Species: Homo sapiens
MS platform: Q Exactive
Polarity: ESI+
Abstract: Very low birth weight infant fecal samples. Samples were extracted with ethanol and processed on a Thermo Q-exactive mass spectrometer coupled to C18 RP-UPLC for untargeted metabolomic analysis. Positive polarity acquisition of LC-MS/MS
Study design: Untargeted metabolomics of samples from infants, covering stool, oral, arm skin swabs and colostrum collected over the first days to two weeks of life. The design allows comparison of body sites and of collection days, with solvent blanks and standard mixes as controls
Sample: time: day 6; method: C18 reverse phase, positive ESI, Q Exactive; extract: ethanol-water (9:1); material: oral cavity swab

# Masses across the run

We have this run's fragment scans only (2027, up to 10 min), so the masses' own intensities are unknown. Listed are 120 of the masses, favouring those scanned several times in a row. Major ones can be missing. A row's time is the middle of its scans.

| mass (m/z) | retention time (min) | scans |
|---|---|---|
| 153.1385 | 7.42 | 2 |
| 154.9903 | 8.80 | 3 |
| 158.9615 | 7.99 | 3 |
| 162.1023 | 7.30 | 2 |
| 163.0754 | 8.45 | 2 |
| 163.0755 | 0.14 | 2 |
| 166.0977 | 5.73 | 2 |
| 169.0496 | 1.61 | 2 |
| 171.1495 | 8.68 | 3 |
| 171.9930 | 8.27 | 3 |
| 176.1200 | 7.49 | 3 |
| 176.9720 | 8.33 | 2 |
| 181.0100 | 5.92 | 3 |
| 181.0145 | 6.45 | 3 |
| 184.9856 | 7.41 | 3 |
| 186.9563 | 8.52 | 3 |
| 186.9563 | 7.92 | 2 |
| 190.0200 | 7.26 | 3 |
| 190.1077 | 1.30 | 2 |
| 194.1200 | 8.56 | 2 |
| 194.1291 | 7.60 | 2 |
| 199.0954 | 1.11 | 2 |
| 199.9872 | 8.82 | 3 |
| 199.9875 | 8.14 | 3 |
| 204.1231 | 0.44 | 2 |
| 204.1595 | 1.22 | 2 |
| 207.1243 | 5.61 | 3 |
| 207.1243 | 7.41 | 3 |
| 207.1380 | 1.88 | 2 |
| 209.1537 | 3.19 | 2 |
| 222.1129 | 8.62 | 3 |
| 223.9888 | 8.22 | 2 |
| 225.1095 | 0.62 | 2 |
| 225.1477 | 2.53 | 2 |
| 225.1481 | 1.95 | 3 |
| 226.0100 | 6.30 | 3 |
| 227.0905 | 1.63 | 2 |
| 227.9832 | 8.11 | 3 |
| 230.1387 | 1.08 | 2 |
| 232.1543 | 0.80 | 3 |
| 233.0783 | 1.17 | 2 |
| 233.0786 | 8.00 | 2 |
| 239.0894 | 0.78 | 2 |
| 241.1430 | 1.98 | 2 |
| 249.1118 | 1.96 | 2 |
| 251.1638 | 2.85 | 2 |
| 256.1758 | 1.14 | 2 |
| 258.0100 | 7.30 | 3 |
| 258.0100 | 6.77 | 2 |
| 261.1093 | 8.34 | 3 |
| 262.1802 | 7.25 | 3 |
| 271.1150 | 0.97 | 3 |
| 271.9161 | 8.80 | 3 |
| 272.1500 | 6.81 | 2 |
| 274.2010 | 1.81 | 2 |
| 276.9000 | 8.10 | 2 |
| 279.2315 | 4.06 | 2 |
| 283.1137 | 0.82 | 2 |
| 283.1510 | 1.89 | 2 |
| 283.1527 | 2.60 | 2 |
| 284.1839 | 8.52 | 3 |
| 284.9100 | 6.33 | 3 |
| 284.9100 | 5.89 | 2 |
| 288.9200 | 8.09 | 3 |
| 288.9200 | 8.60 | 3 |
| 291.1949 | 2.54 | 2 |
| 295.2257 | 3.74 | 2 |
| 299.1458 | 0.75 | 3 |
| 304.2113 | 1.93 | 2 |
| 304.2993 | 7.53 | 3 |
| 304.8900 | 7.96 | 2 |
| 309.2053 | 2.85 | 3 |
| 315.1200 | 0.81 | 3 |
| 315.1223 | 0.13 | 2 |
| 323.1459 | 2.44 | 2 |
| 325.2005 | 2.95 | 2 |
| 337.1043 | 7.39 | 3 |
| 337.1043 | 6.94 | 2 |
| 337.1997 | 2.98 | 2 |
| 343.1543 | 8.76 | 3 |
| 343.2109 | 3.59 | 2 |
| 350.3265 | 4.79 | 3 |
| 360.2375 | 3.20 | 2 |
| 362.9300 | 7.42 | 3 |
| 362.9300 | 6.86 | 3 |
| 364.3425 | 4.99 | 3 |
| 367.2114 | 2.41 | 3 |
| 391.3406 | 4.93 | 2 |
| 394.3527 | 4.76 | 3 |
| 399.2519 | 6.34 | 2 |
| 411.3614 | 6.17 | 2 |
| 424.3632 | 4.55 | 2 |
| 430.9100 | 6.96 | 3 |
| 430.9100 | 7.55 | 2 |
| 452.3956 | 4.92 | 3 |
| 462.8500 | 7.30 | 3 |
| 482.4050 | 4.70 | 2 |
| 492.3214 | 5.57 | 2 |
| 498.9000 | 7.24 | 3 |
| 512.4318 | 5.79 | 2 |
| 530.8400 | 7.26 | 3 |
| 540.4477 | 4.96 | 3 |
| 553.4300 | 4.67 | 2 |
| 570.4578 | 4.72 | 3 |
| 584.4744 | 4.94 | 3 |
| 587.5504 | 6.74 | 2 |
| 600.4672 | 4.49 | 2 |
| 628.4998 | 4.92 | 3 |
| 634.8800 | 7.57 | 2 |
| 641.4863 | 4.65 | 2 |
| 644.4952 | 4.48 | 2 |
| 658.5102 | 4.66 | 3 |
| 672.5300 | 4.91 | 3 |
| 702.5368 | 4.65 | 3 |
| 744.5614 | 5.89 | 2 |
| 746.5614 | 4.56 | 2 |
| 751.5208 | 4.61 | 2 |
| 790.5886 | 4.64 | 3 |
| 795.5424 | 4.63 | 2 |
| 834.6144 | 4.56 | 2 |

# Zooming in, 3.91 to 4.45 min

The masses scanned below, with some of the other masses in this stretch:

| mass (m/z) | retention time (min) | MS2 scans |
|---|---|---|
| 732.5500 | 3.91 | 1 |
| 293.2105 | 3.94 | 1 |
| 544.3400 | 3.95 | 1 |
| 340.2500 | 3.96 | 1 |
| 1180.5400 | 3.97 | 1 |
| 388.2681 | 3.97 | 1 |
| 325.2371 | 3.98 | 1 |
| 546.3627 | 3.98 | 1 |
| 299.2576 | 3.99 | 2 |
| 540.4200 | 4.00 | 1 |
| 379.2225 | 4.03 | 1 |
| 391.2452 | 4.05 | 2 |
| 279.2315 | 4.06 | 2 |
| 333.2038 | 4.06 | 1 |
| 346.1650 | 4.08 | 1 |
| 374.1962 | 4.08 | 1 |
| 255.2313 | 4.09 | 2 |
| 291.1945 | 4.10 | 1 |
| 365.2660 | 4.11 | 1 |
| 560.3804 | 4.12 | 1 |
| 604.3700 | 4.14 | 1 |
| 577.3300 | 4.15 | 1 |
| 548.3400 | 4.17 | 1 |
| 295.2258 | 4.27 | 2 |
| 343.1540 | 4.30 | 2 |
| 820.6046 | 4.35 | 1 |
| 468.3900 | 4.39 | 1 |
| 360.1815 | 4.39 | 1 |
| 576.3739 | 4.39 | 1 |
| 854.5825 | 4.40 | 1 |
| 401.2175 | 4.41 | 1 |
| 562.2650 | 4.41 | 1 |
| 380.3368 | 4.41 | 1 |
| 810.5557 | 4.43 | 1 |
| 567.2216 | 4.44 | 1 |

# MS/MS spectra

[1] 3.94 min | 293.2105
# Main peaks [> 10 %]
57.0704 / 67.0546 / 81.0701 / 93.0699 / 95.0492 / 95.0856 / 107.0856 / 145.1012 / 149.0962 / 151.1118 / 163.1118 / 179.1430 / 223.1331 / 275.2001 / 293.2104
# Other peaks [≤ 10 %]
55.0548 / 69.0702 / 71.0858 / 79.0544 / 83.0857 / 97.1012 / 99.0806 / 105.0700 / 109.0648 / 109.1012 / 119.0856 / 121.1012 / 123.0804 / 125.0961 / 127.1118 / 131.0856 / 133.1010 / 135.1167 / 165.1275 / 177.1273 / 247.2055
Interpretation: Ion formula C18H29O3+; adduct and structure open. Estimated probability 1.00.
Peak formulas, by exact mass: 293.2104 C18H29O3+ precursor; 275.2001 C18H27O2+ loss of H2O; 247.2055 C17H27O+ loss of CH2O2; 223.1331 C13H19O3+ loss of C5H10; 179.1430 C12H19O+ loss of C6H10O2; 177.1273 C12H17O+ loss of C6H12O2; 165.1275 C11H17O+ loss of C7H12O2; 163.1118 C11H15O+ loss of C7H14O2; 151.1118 C10H15O+ loss of C8H14O2; 149.0962 C10H13O+ loss of C8H16O2; 145.1012 C11H13+ loss of C7H16O3; 135.1167 C10H15+ loss of C8H14O3; 133.1010 C10H13+ loss of C8H16O3; 131.0856 C10H11+ loss of C8H18O3; 127.1118 C8H15O+ loss of C10H14O2; 125.0961 C8H13O+ loss of C10H16O2; 123.0804 C8H11O+ loss of C10H18O2; 121.1012 C9H13+ loss of C9H16O3; 119.0856 C9H11+ loss of C9H18O3; 109.1012 C8H13+ loss of C10H16O3; 109.0648 C7H9O+ loss of C11H20O2; 107.0856 C8H11+ loss of C10H18O3; 105.0700 C8H9+ loss of C10H20O3; 99.0806 C6H11O+ loss of C12H18O2; 97.1012 C7H13+ loss of C11H16O3; 95.0856 C7H11+ loss of C11H18O3; 95.0492 C6H7O+ loss of C12H22O2; 93.0699 C7H9+; 83.0857 C6H11+; 81.0701 C6H9+; 79.0544 C6H7+; 71.0858 C5H11+; 69.0702 C5H9+; 67.0546 C5H7+; 57.0704 C4H9+; 55.0548 C4H7+

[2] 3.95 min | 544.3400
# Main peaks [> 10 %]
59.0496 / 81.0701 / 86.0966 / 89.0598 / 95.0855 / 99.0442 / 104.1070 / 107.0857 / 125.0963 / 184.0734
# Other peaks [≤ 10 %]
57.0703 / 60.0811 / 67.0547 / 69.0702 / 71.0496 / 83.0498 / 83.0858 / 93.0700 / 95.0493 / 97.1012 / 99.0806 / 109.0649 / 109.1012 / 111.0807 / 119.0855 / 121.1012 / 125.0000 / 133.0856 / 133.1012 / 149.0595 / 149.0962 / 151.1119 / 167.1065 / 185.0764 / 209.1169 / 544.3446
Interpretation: LPC 20:4, C28H50NO7P, [M+H]+; lysophosphatidylcholine by its class-specific fragments.
Peak formulas, by exact mass: 544.3446 C28H51NO7P+ precursor; 209.1169 C12H17O3+; 184.0734 C5H15NO4P+; 167.1065 C10H15O2+; 151.1119 C10H15O+; 149.0962 C10H13O+; 149.0595 C9H9O2+; 133.1012 C10H13+; 125.0963 C8H13O+; 125.0000 C2H6O4P+; 121.1012 C9H13+; 119.0855 C9H11+; 111.0807 C7H11O+; 109.1012 C8H13+; 109.0649 C7H9O+; 107.0857 C8H11+; 104.1070 C5H14NO+; 99.0806 C6H11O+; 99.0442 C5H7O2+; 97.1012 C7H13+; 95.0855 C7H11+; 95.0493 C6H7O+; 93.0700 C7H9+; 86.0966 C5H12N+; 83.0858 C6H11+; 83.0498 C5H7O+; 81.0701 C6H9+; 71.0496 C4H7O+; 69.0702 C5H9+; 67.0547 C5H7+; 60.0811 C3H10N+; 59.0496 C3H7O+; 57.0703 C4H9+

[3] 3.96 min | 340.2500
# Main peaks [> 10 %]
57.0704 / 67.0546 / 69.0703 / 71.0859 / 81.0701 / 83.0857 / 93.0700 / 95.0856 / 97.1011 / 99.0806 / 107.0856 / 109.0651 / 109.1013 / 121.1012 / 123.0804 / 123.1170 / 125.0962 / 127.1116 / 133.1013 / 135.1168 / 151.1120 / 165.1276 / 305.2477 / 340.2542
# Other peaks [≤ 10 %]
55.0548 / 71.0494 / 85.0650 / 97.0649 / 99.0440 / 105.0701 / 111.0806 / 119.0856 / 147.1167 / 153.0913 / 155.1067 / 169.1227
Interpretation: Ion formula C19H34NO4+; adduct and structure open. Another ion of the same compound would help confirm this. Estimated probability 0.91.
Peak formulas, by exact mass: 169.1227 C10H17O2+ loss of C9H17NO2; 165.1276 C11H17O+ loss of C8H17NO3; 155.1067 C9H15O2+ loss of C10H19NO2; 153.0913 C9H13O2+ loss of C10H21NO2; 151.1120 C10H15O+ loss of C9H19NO3; 147.1167 C11H15+ loss of C8H19NO4; 135.1168 C10H15+; 133.1013 C10H13+; 127.1116 C8H15O+; 125.0962 C8H13O+; 123.1170 C9H15+; 123.0804 C8H11O+; 121.1012 C9H13+; 119.0856 C9H11+; 111.0806 C7H11O+; 109.1013 C8H13+; 109.0651 C7H9O+; 107.0856 C8H11+; 105.0701 C8H9+; 99.0806 C6H11O+; 99.0440 C5H7O2+; 97.1011 C7H13+; 97.0649 C6H9O+; 95.0856 C7H11+; 93.0700 C7H9+; 85.0650 C5H9O+; 83.0857 C6H11+; 81.0701 C6H9+; 71.0859 C5H11+; 71.0494 C4H7O+; 69.0703 C5H9+; 67.0546 C5H7+; 57.0704 C4H9+; 55.0548 C4H7+

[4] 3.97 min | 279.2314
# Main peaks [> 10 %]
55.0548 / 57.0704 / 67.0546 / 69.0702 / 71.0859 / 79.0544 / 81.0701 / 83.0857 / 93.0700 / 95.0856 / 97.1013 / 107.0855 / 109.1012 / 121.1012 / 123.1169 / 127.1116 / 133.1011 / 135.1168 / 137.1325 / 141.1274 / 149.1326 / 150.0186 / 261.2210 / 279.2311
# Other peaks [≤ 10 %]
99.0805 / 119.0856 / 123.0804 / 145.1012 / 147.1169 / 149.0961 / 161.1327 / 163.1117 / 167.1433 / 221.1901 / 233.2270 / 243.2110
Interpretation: Ion formula C18H31O2+; adduct and structure open. Estimated probability 1.00.
Peak formulas, by exact mass: 279.2311 C18H31O2+ precursor; 261.2210 C18H29O+ loss of H2O; 243.2110 C18H27+ loss of 2 H2O; 233.2270 C17H29+ loss of CH2O2; 221.1901 C15H25O+ loss of C3H6O; 167.1433 C11H19O+ loss of C7H12O; 163.1117 C11H15O+ loss of C7H16O; 161.1327 C12H17+ loss of C6H14O2; 149.1326 C11H17+ loss of C7H14O2; 149.0961 C10H13O+ loss of C8H18O; 147.1169 C11H15+ loss of C7H16O2; 145.1012 C11H13+; 141.1274 C9H17O+ loss of C9H14O; 137.1325 C10H17+ loss of C8H14O2; 135.1168 C10H15+ loss of C8H16O2; 133.1011 C10H13+ loss of C8H18O2; 127.1116 C8H15O+ loss of C10H16O; 123.1169 C9H15+ loss of C9H16O2; 123.0804 C8H11O+ loss of C10H20O; 121.1012 C9H13+ loss of C9H18O2; 119.0856 C9H11+ loss of C9H20O2; 109.1012 C8H13+ loss of C10H18O2; 107.0855 C8H11+ loss of C10H20O2; 99.0805 C6H11O+ loss of C12H20O; 97.1013 C7H13+ loss of C11H18O2; 95.0856 C7H11+ loss of C11H20O2; 93.0700 C7H9+ loss of C11H22O2; 83.0857 C6H11+ loss of C12H20O2; 81.0701 C6H9+ loss of C12H22O2; 79.0544 C6H7+; 71.0859 C5H11+; 69.0702 C5H9+; 67.0546 C5H7+; 57.0704 C4H9+; 55.0548 C4H7+

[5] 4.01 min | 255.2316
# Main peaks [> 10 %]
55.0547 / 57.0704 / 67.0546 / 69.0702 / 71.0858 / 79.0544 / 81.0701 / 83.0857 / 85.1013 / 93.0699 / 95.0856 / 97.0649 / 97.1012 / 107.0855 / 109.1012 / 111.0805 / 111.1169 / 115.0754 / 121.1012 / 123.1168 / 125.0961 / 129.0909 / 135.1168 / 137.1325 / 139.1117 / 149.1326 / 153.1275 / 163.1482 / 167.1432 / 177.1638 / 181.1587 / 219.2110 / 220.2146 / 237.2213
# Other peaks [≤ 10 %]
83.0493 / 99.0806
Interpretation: Ion formula C16H31O2+; adduct and structure open. Estimated probability 1.00.
Peak formulas, by exact mass: 237.2213 C16H29O+ loss of H2O; 219.2110 C16H27+ loss of 2 H2O; 181.1587 C12H21O+ loss of C4H10O; 177.1638 C13H21+; 167.1432 C11H19O+ loss of C5H12O; 153.1275 C10H17O+ loss of C6H14O; 139.1117 C9H15O+ loss of C7H16O; 137.1325 C10H17+ loss of C6H14O2; 135.1168 C10H15+; 129.0909 C7H13O2+ loss of C9H18; 125.0961 C8H13O+ loss of C8H18O; 123.1168 C9H15+ loss of C7H16O2; 121.1012 C9H13+; 115.0754 C6H11O2+ loss of C10H20; 111.1169 C8H15+ loss of C8H16O2; 111.0805 C7H11O+ loss of C9H20O; 109.1012 C8H13+ loss of C8H18O2; 107.0855 C8H11+; 99.0806 C6H11O+ loss of C10H20O; 97.1012 C7H13+ loss of C9H18O2; 97.0649 C6H9O+ loss of C10H22O; 95.0856 C7H11+ loss of C9H20O2; 93.0699 C7H9+; 85.1013 C6H13+ loss of C10H18O2; 83.0857 C6H11+ loss of C10H20O2; 83.0493 C5H7O+ loss of C11H24O; 81.0701 C6H9+ loss of C10H22O2; 79.0544 C6H7+; 71.0858 C5H11+ loss of C11H20O2; 69.0702 C5H9+ loss of C11H22O2; 67.0546 C5H7+ loss of C11H24O2; 57.0704 C4H9+ loss of C12H22O2; 55.0547 C4H7+

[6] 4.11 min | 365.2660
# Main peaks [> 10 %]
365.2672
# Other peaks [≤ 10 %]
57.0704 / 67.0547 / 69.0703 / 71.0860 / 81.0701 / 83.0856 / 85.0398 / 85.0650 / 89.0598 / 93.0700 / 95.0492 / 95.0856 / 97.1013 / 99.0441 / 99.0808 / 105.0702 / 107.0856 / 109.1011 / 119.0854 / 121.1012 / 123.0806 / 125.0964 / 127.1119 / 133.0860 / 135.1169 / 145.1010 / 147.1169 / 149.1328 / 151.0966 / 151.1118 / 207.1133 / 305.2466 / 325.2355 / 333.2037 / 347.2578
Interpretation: Likely formula C22H36O4 ([M+H]+, ion C22H37O4+). Estimated probability 0.77.
Peak formulas, by exact mass: 365.2672 C22H37O4+ precursor; 347.2578 C22H35O3+ loss of H2O; 325.2355 C19H33O4+ loss of C3H4; 305.2466 C20H33O2+ loss of C2H4O2; 151.1118 C10H15O+; 151.0966 C6H15O4+; 149.1328 C11H17+; 147.1169 C11H15+; 145.1010 C11H13+; 135.1169 C10H15+; 127.1119 C8H15O+; 125.0964 C8H13O+; 123.0806 C8H11O+; 121.1012 C9H13+; 119.0854 C9H11+; 109.1011 C8H13+; 107.0856 C8H11+; 105.0702 C8H9+; 99.0808 C6H11O+; 99.0441 C5H7O2+; 97.1013 C7H13+; 95.0856 C7H11+; 95.0492 C6H7O+; 93.0700 C7H9+; 85.0650 C5H9O+; 83.0856 C6H11+; 81.0701 C6H9+; 71.0860 C5H11+; 69.0703 C5H9+; 67.0547 C5H7+; 57.0704 C4H9+

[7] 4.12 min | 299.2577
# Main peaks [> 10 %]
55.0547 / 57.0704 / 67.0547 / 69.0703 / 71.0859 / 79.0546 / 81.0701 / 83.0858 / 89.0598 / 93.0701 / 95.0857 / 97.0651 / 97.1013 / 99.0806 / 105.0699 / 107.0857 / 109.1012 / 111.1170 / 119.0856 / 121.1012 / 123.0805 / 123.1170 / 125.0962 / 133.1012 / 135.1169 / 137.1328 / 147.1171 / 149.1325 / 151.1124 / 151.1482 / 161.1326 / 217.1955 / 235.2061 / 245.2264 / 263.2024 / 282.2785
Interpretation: Level 3: related to FA 18:1, with +O (+15.9949 Da). 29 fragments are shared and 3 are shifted. Ion C18H35O3+, neutral C18H34O3. Suggests an extra oxygen (hydroxylated or oxidized form). Treat the relationship as a lead only.
Peak formulas, by exact mass: 235.2061 C16H27O+; 151.1482 C11H19+ loss of C7H16O3; 151.1124 C10H15O+; 149.1325 C11H17+; 147.1171 C11H15+; 137.1328 C10H17+ loss of C8H18O3; 135.1169 C10H15+; 133.1012 C10H13+; 125.0962 C8H13O+ loss of C10H22O2; 123.1170 C9H15+ loss of C9H20O3; 123.0805 C8H11O+; 121.1012 C9H13+; 119.0856 C9H11+; 111.1170 C8H15+ loss of C10H20O3; 109.1012 C8H13+ loss of C10H22O3; 107.0857 C8H11+; 99.0806 C6H11O+; 97.1013 C7H13+; 97.0651 C6H9O+; 95.0857 C7H11+; 93.0701 C7H9+; 83.0858 C6H11+; 81.0701 C6H9+; 79.0546 C6H7+; 71.0859 C5H11+; 69.0703 C5H9+; 67.0547 C5H7+; 57.0704 C4H9+; 55.0547 C4H7+

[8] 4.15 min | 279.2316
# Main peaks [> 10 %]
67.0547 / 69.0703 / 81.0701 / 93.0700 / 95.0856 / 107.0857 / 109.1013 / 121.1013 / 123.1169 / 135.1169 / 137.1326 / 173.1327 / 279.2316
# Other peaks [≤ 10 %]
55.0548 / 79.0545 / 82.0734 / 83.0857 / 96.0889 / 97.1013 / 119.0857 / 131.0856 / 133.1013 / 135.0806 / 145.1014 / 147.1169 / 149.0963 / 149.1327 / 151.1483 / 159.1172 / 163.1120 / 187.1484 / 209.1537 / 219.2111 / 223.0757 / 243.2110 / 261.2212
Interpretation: Ion formula C18H31O2+; adduct and structure open. Estimated probability 1.00.
Peak formulas, by exact mass: 279.2316 C18H31O2+ precursor; 261.2212 C18H29O+ loss of H2O; 243.2110 C18H27+ loss of 2 H2O; 219.2111 C16H27+ loss of C2H4O2; 209.1537 C13H21O2+ loss of C5H10; 163.1120 C11H15O+ loss of C7H16O; 151.1483 C11H19+ loss of C7H12O2; 149.1327 C11H17+ loss of C7H14O2; 149.0963 C10H13O+ loss of C8H18O; 147.1169 C11H15+ loss of C7H16O2; 145.1014 C11H13+; 137.1326 C10H17+ loss of C8H14O2; 135.1169 C10H15+ loss of C8H16O2; 135.0806 C9H11O+ loss of C9H20O; 133.1013 C10H13+ loss of C8H18O2; 131.0856 C10H11+; 123.1169 C9H15+ loss of C9H16O2; 121.1013 C9H13+ loss of C9H18O2; 119.0857 C9H11+ loss of C9H20O2; 109.1013 C8H13+ loss of C10H18O2; 107.0857 C8H11+ loss of C10H20O2; 97.1013 C7H13+ loss of C11H18O2; 95.0856 C7H11+ loss of C11H20O2; 93.0700 C7H9+ loss of C11H22O2; 83.0857 C6H11+ loss of C12H20O2; 81.0701 C6H9+ loss of C12H22O2; 79.0545 C6H7+; 69.0703 C5H9+; 67.0547 C5H7+; 55.0548 C4H7+

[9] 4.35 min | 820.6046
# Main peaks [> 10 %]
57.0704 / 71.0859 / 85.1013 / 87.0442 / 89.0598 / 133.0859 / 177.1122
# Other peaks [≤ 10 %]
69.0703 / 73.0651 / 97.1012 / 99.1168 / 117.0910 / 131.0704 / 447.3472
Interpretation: Best ion formula, uncertain: C40H86NO15+. This scan alone may not settle the call. Estimated probability 0.55.
Peak formulas, by exact mass: 447.3472 C28H47O4+; 177.1122 C8H17O4+; 133.0859 C6H13O3+; 131.0704 C6H11O3+; 117.0910 C6H13O2+; 99.1168 C7H15+; 97.1012 C7H13+; 89.0598 C4H9O2+; 87.0442 C4H7O2+; 85.1013 C6H13+; 73.0651 C4H9O+; 71.0859 C5H11+; 69.0703 C5H9+; 57.0704 C4H9+
Chance of each structure for C40H82O15 [M+NH4]+: CCCCCCCCCCCCOCCOCCOCCOCCOCCOCCOCCOCCOCCOCCOCCOCCOCCOCCO, p=25%; not listed, p=75%

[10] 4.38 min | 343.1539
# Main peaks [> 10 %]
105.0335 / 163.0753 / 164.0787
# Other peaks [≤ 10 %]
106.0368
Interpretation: [M+H]+ of C20H22O5; best candidate, uncertain: Di(propylene glycol) dibenzoate, CC(COCC(C)OC(=O)c1ccccc1)OC(=O)c1ccccc1. Estimated probability 0.61.
Peak formulas, by exact mass: 163.0753 C10H11O2+ loss of C10H12O3; 105.0335 C7H5O+
Chance of each structure for C20H22O5 [M+H]+: Di(propylene glycol) dibenzoate, CC(COCC(C)OC(=O)c1ccccc1)OC(=O)c1ccccc1, p=61%; 2-(2-benzoyloxypropoxy)propyl benzoate, CC(COC(=O)c1ccccc1)OCC(C)OC(=O)c1ccccc1, p=11%; 3-(3-benzoyloxypropoxy)propyl benzoate, O=C(OCCCOCCCOC(=O)c1ccccc1)c1ccccc1, p=10%; 2-(1-benzoyloxypropan-2-yloxy)propyl benzoate, CC(COC(=O)c1ccccc1)OC(C)COC(=O)c1ccccc1, p=9%; not listed, p=9%

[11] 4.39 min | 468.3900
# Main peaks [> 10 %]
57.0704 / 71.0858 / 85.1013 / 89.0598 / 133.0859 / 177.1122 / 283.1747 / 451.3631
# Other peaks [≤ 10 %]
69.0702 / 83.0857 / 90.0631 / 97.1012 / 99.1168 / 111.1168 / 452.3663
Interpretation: Tentatively Hexaethylene glycol monododecyl ether, CCCCCCCCCCCCOCCOCCOCCOCCOCCOCCO or a related isomer (C24H50O7, [M+NH4]+). Estimated probability 0.57.
Peak formulas, by exact mass: 451.3631 C24H51O7+ loss of NH3; 283.1747 C12H27O7+ loss of C12H27N; 111.1168 C8H15+; 99.1168 C7H15+; 97.1012 C7H13+; 85.1013 C6H13+; 83.0857 C6H11+; 71.0858 C5H11+; 69.0702 C5H9+; 57.0704 C4H9+

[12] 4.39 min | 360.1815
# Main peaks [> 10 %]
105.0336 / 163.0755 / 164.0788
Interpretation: [M+NH4]+ of C20H22O5; best candidate, uncertain: Di(propylene glycol) dibenzoate, CC(COCC(C)OC(=O)c1ccccc1)OC(=O)c1ccccc1. Estimated probability 0.63.
Peak formulas, by exact mass: 163.0755 C10H11O2+ loss of C10H15NO3; 105.0336 C7H5O+
Chance of each structure for C20H22O5 [M+NH4]+: Di(propylene glycol) dibenzoate, CC(COCC(C)OC(=O)c1ccccc1)OC(=O)c1ccccc1, p=63%; 2-(2-benzoyloxypropoxy)propyl benzoate, CC(COC(=O)c1ccccc1)OCC(C)OC(=O)c1ccccc1, p=14%; 2-(1-benzoyloxypropan-2-yloxy)propyl benzoate, CC(COC(=O)c1ccccc1)OC(C)COC(=O)c1ccccc1, p=6%; 3-(3-benzoyloxypropoxy)propyl benzoate, O=C(OCCCOCCCOC(=O)c1ccccc1)c1ccccc1, p=4%; not listed, p=13%

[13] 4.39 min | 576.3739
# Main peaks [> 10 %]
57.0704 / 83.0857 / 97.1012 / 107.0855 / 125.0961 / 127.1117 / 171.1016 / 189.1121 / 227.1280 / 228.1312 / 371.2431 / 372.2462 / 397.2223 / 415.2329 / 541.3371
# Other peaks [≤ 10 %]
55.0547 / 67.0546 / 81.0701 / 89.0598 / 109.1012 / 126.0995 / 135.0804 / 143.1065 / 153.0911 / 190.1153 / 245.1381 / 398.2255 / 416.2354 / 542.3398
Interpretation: Best ion formula, uncertain: C29H54NO10+.
Peak formulas, by exact mass: 541.3371 C29H49O9+ loss of H2O + NH3; 415.2329 C21H35O8+ loss of C8H19NO2; 371.2431 C20H35O6+; 245.1381 C12H21O5+; 227.1280 C12H19O4+; 189.1121 C9H17O4+; 171.1016 C9H15O3+; 153.0911 C9H13O2+; 143.1065 C8H15O2+; 135.0804 C9H11O+; 127.1117 C8H15O+; 125.0961 C8H13O+; 109.1012 C8H13+; 107.0855 C8H11+; 97.1012 C7H13+; 89.0598 C4H9O2+; 83.0857 C6H11+; 81.0701 C6H9+; 67.0546 C5H7+; 57.0704 C4H9+; 55.0547 C4H7+

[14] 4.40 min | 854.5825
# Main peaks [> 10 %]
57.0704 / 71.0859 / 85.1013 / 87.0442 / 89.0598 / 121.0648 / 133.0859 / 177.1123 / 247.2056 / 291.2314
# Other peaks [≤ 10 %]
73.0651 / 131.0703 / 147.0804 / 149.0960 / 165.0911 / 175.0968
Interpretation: Tentatively CCCCCCCCCc1ccc(OCCOCCOCCOCCOCCOCCOCCOCCOCCOCCOCCOCCOCCOCCO)cc1 or a related isomer (C43H80O15, [M+NH4]+). Estimated probability 0.52.
Peak formulas, by exact mass: 291.2314 C19H31O2+; 247.2056 C17H27O+; 177.1123 C8H17O4+; 175.0968 C8H15O4+; 165.0911 C10H13O2+; 149.0960 C10H13O+; 147.0804 C10H11O+; 133.0859 C6H13O3+; 131.0703 C6H11O3+; 121.0648 C8H9O+; 89.0598 C4H9O2+; 87.0442 C4H7O2+; 85.1013 C6H13+; 73.0651 C4H9O+; 71.0859 C5H11+; 57.0704 C4H9+
Chance of each structure for C43H80O15 [M+NH4]+: CCCCCCCCCc1ccc(OCCOCCOCCOCCOCCOCCOCCOCCOCCOCCOCCOCCOCCOCCO)cc1, p=33%; CCC(C)CCC(CC)c1ccc(OCCOCCOCCOCCOCCOCCOCCOCCOCCOCCOCCOCCOCCOCCO)cc1, p=6%; CCCCCCC(C)(C)c1ccc(OCCOCCOCCOCCOCCOCCOCCOCCOCCOCCOCCOCCOCCOCCO)cc1, p=4%; not listed, p=57%

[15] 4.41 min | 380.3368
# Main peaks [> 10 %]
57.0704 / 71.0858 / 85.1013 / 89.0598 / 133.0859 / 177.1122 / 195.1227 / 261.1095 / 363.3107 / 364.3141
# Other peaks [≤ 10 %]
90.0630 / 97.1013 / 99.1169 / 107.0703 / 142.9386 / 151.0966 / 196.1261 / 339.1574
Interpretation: [M+NH4]+ of C20H42O5; probably 3,6,9,12-Tetraoxatetracosan-1-ol, CCCCCCCCCCCCOCCOCCOCCOCCO or a near isomer. Estimated probability 0.78.
Peak formulas, by exact mass: 363.3107 C20H43O5+ loss of NH3; 195.1227 C8H19O5+ loss of C12H27N; 151.0966 C6H15O4+; 107.0703 C4H11O3+; 99.1169 C7H15+; 97.1013 C7H13+; 85.1013 C6H13+; 71.0858 C5H11+; 57.0704 C4H9+

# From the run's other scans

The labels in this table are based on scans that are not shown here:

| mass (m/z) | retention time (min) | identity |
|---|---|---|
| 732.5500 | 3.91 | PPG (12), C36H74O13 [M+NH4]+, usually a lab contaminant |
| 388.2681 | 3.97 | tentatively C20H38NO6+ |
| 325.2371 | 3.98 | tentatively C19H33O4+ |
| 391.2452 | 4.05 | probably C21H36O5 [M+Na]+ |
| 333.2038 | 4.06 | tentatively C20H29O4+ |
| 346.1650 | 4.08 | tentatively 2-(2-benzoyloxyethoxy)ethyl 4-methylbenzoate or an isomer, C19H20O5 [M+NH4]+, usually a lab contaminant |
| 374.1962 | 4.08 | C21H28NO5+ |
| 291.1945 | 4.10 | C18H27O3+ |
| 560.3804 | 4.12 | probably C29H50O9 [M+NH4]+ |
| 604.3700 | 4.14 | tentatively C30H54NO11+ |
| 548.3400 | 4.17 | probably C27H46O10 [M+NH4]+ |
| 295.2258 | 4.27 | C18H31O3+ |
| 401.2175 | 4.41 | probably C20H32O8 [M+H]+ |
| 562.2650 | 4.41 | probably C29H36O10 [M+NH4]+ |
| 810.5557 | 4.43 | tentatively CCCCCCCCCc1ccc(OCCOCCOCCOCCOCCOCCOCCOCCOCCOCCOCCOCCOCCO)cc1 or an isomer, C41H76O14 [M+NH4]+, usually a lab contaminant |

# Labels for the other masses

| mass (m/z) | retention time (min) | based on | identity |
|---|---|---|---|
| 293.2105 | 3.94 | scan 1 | C18H29O3+ |
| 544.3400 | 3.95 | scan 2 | LPC 20:4, C28H50NO7P [M+H]+ |
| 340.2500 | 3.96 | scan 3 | probably C19H34NO4+ |
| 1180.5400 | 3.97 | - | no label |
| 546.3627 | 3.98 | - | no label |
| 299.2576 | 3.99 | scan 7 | C18H35O3+ |
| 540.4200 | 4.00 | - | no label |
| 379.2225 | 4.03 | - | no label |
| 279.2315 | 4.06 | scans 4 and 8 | C18H31O2+ |
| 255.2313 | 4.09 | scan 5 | C16H31O2+ |
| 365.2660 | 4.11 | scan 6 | probably C22H36O4 [M+H]+ |
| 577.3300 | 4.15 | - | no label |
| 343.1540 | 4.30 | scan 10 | tentatively Di(propylene glycol) dibenzoate, C20H22O5 [M+H]+, usually a lab contaminant |
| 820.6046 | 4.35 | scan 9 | tentatively C40H86NO15+, in a PEG-type series, so probably a contaminant |
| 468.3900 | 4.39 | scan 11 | tentatively Hexaethylene glycol monododecyl ether or an isomer, C24H50O7 [M+NH4]+, usually a lab contaminant |
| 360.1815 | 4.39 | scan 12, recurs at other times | tentatively Di(propylene glycol) dibenzoate, C20H22O5 [M+NH4]+, usually a lab contaminant (perhaps background, or a peak's tail) |
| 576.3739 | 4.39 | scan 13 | tentatively C29H54NO10+ |
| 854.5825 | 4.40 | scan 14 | tentatively CCCCCCCCCc1ccc(OCCOCCOCCOCCOCCOCCOCCOCCOCCOCCOCCOCCOCCOCCO)cc1 or an isomer, C43H80O15 [M+NH4]+, usually a lab contaminant |
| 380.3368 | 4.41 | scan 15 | likely 3,6,9,12-Tetraoxatetracosan-1-ol or an isomer, C20H42O5 [M+NH4]+, usually a lab contaminant |
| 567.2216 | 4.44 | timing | probably [M+Na]+ of the molecule that gives 562.2650 (C29H36O10) |

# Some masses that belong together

- At 4.41 min, 2 masses probably come from one molecule, C29H36O10: 562.2650 [M+NH4]+ and 567.2216 [M+Na]+.